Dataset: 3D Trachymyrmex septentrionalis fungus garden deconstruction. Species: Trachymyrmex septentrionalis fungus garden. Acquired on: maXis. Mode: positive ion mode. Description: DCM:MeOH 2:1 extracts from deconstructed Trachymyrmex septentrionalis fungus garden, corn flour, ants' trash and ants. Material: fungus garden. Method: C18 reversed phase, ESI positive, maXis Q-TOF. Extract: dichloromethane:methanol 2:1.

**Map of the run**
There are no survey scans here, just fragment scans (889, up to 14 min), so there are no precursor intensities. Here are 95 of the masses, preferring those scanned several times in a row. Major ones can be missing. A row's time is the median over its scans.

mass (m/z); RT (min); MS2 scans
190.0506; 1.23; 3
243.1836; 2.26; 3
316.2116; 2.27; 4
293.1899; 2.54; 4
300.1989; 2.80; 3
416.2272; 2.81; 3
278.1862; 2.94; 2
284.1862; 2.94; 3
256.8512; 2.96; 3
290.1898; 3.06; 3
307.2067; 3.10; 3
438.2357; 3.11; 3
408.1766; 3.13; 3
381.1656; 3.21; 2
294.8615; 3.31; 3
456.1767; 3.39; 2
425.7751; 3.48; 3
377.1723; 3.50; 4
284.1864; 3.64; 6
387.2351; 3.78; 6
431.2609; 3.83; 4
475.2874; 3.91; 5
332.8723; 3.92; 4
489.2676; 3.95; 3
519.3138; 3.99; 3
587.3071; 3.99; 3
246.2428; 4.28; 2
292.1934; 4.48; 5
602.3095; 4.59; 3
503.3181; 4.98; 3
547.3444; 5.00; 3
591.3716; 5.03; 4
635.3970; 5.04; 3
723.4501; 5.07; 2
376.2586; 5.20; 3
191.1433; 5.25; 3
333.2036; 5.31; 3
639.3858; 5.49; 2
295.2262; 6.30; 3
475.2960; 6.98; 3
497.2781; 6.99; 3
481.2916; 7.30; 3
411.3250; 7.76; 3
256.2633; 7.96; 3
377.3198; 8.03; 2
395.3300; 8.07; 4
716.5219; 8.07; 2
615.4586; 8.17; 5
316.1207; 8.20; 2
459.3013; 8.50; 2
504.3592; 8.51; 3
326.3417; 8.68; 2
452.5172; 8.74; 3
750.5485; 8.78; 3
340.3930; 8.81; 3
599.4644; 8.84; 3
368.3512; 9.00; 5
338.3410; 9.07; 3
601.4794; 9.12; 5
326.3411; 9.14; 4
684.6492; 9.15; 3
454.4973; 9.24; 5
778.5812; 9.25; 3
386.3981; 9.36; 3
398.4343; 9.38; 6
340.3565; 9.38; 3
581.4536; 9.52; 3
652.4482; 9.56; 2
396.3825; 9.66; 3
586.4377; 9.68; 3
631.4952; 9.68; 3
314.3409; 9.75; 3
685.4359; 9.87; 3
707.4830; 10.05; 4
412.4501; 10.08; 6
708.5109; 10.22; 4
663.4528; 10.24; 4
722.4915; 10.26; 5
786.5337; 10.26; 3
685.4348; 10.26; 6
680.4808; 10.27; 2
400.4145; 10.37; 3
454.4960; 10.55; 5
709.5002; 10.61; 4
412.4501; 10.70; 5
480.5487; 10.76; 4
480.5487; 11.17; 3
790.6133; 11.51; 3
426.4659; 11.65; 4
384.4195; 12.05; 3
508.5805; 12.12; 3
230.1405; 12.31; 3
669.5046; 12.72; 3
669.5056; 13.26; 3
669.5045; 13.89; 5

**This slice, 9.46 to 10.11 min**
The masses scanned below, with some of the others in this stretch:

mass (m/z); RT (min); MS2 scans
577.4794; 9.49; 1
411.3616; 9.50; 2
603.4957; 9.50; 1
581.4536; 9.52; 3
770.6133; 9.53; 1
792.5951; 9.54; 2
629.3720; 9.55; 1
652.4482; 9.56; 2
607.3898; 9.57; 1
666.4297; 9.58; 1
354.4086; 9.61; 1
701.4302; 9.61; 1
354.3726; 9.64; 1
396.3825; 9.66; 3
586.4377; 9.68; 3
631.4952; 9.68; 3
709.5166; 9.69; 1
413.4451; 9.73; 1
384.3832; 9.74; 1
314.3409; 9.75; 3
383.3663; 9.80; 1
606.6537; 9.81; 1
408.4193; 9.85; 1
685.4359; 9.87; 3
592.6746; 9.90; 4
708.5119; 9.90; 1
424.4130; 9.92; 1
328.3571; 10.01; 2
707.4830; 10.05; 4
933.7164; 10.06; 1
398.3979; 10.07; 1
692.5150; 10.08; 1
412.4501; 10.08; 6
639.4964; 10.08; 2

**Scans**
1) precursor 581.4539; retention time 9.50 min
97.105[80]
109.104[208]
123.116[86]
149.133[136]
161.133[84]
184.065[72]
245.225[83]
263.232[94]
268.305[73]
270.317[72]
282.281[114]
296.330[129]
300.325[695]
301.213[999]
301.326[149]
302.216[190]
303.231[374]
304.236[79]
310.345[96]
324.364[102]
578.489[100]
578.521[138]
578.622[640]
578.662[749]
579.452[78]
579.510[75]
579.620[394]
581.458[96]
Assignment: The ion is C36H62NaO4+. This scan alone may not settle the call. Much of the strong signal is not assigned to this ion.

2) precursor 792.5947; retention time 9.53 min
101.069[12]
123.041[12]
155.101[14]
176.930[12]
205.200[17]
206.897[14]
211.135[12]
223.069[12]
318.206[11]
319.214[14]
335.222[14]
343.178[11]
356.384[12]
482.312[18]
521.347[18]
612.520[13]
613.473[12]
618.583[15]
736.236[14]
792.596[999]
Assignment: [M+Na]+ of HexCer 38:2;O3, C44H83NO9. Another ion of the same compound would help confirm this. Confidence 0.93.
Peak formulas, by exact mass:
  123.041 C5H8NaO2+
  211.135 C12H19O3+
  319.214 C16H31O6+
  343.178 C17H27O7+
  521.347 C28H50NaO7+
  613.473 C35H65O8+
  792.596 C44H83NNaO9+ precursor

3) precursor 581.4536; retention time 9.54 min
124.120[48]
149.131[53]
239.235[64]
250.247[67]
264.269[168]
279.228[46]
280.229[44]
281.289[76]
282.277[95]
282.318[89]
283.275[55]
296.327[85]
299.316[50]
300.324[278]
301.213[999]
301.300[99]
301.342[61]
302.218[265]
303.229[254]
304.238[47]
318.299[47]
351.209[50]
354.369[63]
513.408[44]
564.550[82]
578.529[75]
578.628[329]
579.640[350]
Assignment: The ion is C36H62NaO4+. This scan alone may not settle the call.

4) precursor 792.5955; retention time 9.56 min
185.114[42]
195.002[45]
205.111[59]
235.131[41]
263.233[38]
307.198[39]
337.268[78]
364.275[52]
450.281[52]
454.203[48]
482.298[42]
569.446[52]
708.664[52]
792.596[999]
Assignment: The ion is C44H83NNaO9+. Confidence 0.97. Class: Sphingolipids. Another ion of the same compound would help confirm this.
Peak formulas, by exact mass:
  185.114 C8H18NaO3+
  205.111 C12H15NO2+•
  235.131 C12H20NaO3+
  454.203 C20H33NNaO9+
  569.446 C33H61O7+
  792.596 C44H83NNaO9+ precursor

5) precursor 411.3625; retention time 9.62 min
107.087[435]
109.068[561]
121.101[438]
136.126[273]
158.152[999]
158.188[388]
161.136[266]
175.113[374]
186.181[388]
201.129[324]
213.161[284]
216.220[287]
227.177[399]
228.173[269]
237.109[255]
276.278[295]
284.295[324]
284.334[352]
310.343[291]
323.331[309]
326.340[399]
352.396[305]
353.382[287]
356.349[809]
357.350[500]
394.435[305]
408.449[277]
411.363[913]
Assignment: The ion is C29H47O+. This scan alone may not settle the call.

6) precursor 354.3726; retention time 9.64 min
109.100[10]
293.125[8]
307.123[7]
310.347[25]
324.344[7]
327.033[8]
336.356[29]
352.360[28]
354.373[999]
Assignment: Ion formula probably C23H48NO+.

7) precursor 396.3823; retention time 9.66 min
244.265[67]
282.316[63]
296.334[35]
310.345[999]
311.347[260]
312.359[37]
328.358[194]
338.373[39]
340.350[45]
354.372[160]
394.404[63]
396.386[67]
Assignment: Ion formula probably C25H50NO2+. This scan alone may not settle the call.

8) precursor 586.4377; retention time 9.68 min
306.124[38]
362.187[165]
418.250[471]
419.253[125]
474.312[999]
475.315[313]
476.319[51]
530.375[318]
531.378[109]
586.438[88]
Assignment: Likely formula C36H60NO3P ([M+H]+, ion C36H61NO3P+). Confidence 0.83. Class: Benzene and substituted derivatives.
Peak formulas, by exact mass:
  362.187 C20H29NO3P+
  418.250 C24H37NO3P+
  474.312 C28H45NO3P+
  530.375 C32H53NO3P+ loss of C4H8
  586.438 C36H61NO3P+ precursor
Candidates for C36H60NO3P [M+H]+, with the chance of each:
  CCCCN(CCCC)P(=O)(Oc1ccc(C(C)(C)C)cc1C(C)(C)C)Oc1ccc(C(C)(C)C)cc1C(C)(C)C (in silico) (0.11)
  CC(C)(C)c1cc(C(C)(C)C)c(OP(N)(=O)Oc2c(C(C)(C)C)cc(C(C)(C)C)cc2C(C)(C)C)c(C(C)(C)C)c1 (in silico) (0.03)
  none of these (0.86)

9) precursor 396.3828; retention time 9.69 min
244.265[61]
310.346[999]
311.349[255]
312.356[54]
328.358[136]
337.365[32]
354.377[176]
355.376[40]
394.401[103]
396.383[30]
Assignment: Ion formula probably C25H50NO2+. This scan alone may not settle the call.

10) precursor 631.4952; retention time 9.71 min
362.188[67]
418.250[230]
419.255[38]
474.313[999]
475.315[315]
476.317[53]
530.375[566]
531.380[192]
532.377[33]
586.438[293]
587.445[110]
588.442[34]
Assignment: Ion formula probably C37H68NaO6+. This scan alone may not settle the call. Much of the strong signal is not assigned to this ion.

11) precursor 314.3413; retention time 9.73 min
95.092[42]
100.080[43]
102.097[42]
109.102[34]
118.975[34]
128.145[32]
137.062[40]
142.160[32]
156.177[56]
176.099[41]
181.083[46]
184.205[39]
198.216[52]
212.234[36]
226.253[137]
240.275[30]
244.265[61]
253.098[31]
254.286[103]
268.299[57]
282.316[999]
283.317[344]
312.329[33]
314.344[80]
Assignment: Ion formula probably C20H44NO+. This scan alone may not settle the call. Confidence 0.80.
Peak formulas, by exact mass:
  226.253 C15H32N+ loss of C5H12O
  244.265 C15H34NO+ loss of C5H10
  254.286 C17H36N+ loss of C3H8O
  268.299 C18H38N+ loss of C2H6O
  282.316 C19H40N+ loss of CH4O
  314.344 C20H44NO+ precursor

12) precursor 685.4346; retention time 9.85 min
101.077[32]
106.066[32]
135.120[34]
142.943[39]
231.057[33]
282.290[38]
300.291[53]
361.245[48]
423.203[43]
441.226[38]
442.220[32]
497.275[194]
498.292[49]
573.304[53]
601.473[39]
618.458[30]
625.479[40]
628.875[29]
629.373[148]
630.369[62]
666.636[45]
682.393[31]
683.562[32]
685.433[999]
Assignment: The ion is C42H63NaO4P+. Another ion of the same compound would help confirm this.

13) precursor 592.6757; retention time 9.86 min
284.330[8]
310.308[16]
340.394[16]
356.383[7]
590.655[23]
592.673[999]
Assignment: The ion is C41H86N+. This scan alone may not settle the call.

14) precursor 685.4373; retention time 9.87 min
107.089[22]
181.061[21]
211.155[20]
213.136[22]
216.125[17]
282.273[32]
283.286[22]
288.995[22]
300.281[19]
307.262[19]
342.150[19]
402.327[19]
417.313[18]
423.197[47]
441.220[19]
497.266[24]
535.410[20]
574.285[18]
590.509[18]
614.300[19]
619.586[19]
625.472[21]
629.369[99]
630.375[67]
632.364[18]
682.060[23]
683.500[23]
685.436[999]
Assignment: Ion formula probably C42H63NaO4P+. Another ion of the same compound would help confirm this.

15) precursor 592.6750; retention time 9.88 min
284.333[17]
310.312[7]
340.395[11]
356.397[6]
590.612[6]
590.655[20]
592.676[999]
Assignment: The ion is C41H86N+. This scan alone may not settle the call.

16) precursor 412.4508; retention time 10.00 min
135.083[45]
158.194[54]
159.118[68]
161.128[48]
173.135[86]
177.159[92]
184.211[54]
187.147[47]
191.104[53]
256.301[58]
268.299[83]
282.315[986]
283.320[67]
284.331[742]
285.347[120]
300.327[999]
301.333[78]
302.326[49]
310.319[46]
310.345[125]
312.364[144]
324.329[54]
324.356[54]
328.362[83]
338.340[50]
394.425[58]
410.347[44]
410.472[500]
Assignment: Ion formula probably C27H58NO+. This scan alone may not settle the call. Confidence 0.76.
Peak formulas, by exact mass:
  256.301 C17H38N+
  282.315 C19H40N+
  284.331 C19H42N+
  300.327 C19H42NO+
  312.364 C21H46N+

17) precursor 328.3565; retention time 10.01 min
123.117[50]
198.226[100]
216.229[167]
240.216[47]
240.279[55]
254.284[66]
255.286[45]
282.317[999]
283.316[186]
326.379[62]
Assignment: Likely formula C21H45NO ([M+H]+, ion C21H46NO+). This scan alone may not settle the call. Confidence 0.84.
Peak formulas, by exact mass:
  123.117 C9H15+
  254.284 C17H36N+ loss of C4H10O
  282.317 C19H40N+ loss of C2H6O

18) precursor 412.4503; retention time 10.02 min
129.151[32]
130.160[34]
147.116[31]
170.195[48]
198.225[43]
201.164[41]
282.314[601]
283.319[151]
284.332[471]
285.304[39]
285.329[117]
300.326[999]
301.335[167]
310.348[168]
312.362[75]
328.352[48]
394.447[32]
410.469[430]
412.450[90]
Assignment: Ion formula probably C27H58NO+. This scan alone may not settle the call. Confidence 0.76.
Peak formulas, by exact mass:
  284.332 C19H42N+
  300.326 C19H42NO+
  310.348 C21H44N+
  312.362 C21H46N+
  412.450 C27H58NO+ precursor

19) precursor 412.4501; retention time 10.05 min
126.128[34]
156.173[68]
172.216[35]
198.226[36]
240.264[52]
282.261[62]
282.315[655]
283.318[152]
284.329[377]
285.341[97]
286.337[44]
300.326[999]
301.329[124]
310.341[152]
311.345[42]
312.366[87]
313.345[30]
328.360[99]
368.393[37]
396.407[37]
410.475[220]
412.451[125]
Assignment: Ion formula probably C27H58NO+. This scan alone may not settle the call. Confidence 0.76.
Peak formulas, by exact mass:
  282.315 C19H40N+
  300.326 C19H42NO+
  328.360 C21H46NO+ loss of C6H12
  412.451 C27H58NO+ precursor

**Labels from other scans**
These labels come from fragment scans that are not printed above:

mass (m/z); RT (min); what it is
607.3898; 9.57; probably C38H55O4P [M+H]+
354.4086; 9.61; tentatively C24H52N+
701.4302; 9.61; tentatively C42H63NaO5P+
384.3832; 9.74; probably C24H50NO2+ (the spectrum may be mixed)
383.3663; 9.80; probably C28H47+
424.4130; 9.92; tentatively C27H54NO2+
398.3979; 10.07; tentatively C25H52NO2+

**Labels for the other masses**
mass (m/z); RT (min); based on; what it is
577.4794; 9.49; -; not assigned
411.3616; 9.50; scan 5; probably C29H47O+
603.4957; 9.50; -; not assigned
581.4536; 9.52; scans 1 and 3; probably C36H62NaO4+ (the spectrum may be mixed)
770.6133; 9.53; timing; probably [M+H]+ of the molecule that gives 792.5951 (likely HexCer 38:2;O3)
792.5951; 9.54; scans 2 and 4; likely HexCer 38:2;O3, C44H83NO9 [M+Na]+
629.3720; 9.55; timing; probably [M+Na]+ of the molecule that gives 607.3898 (C38H55O4P)
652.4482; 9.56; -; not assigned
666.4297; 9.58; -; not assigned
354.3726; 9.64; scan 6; tentatively C23H48NO+
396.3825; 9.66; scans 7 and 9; tentatively C25H50NO2+
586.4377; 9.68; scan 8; probably C36H60NO3P [M+H]+
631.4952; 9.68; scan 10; tentatively C37H68NaO6+ (the spectrum may be mixed)
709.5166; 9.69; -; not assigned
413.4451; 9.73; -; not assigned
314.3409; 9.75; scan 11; tentatively C20H44NO+
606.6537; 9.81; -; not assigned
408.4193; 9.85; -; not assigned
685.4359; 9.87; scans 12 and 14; probably C42H63NaO4P+
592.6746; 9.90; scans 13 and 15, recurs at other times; probably C41H86N+ (perhaps background, or a peak's tail)
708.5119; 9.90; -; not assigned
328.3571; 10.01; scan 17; probably C21H45NO [M+H]+
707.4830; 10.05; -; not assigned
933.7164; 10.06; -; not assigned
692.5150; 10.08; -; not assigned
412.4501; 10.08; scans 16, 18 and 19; tentatively C27H58NO+
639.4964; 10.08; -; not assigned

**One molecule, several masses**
- At 9.54 min, 2 masses probably come from one molecule, likely HexCer 38:2;O3 (C44H83NO9): 792.5951 [M+Na]+ and 770.6133 [M+H]+.
- At 9.57 min, 2 masses probably come from one molecule, C38H55O4P: 607.3898 [M+H]+ and 629.3720 [M+Na]+.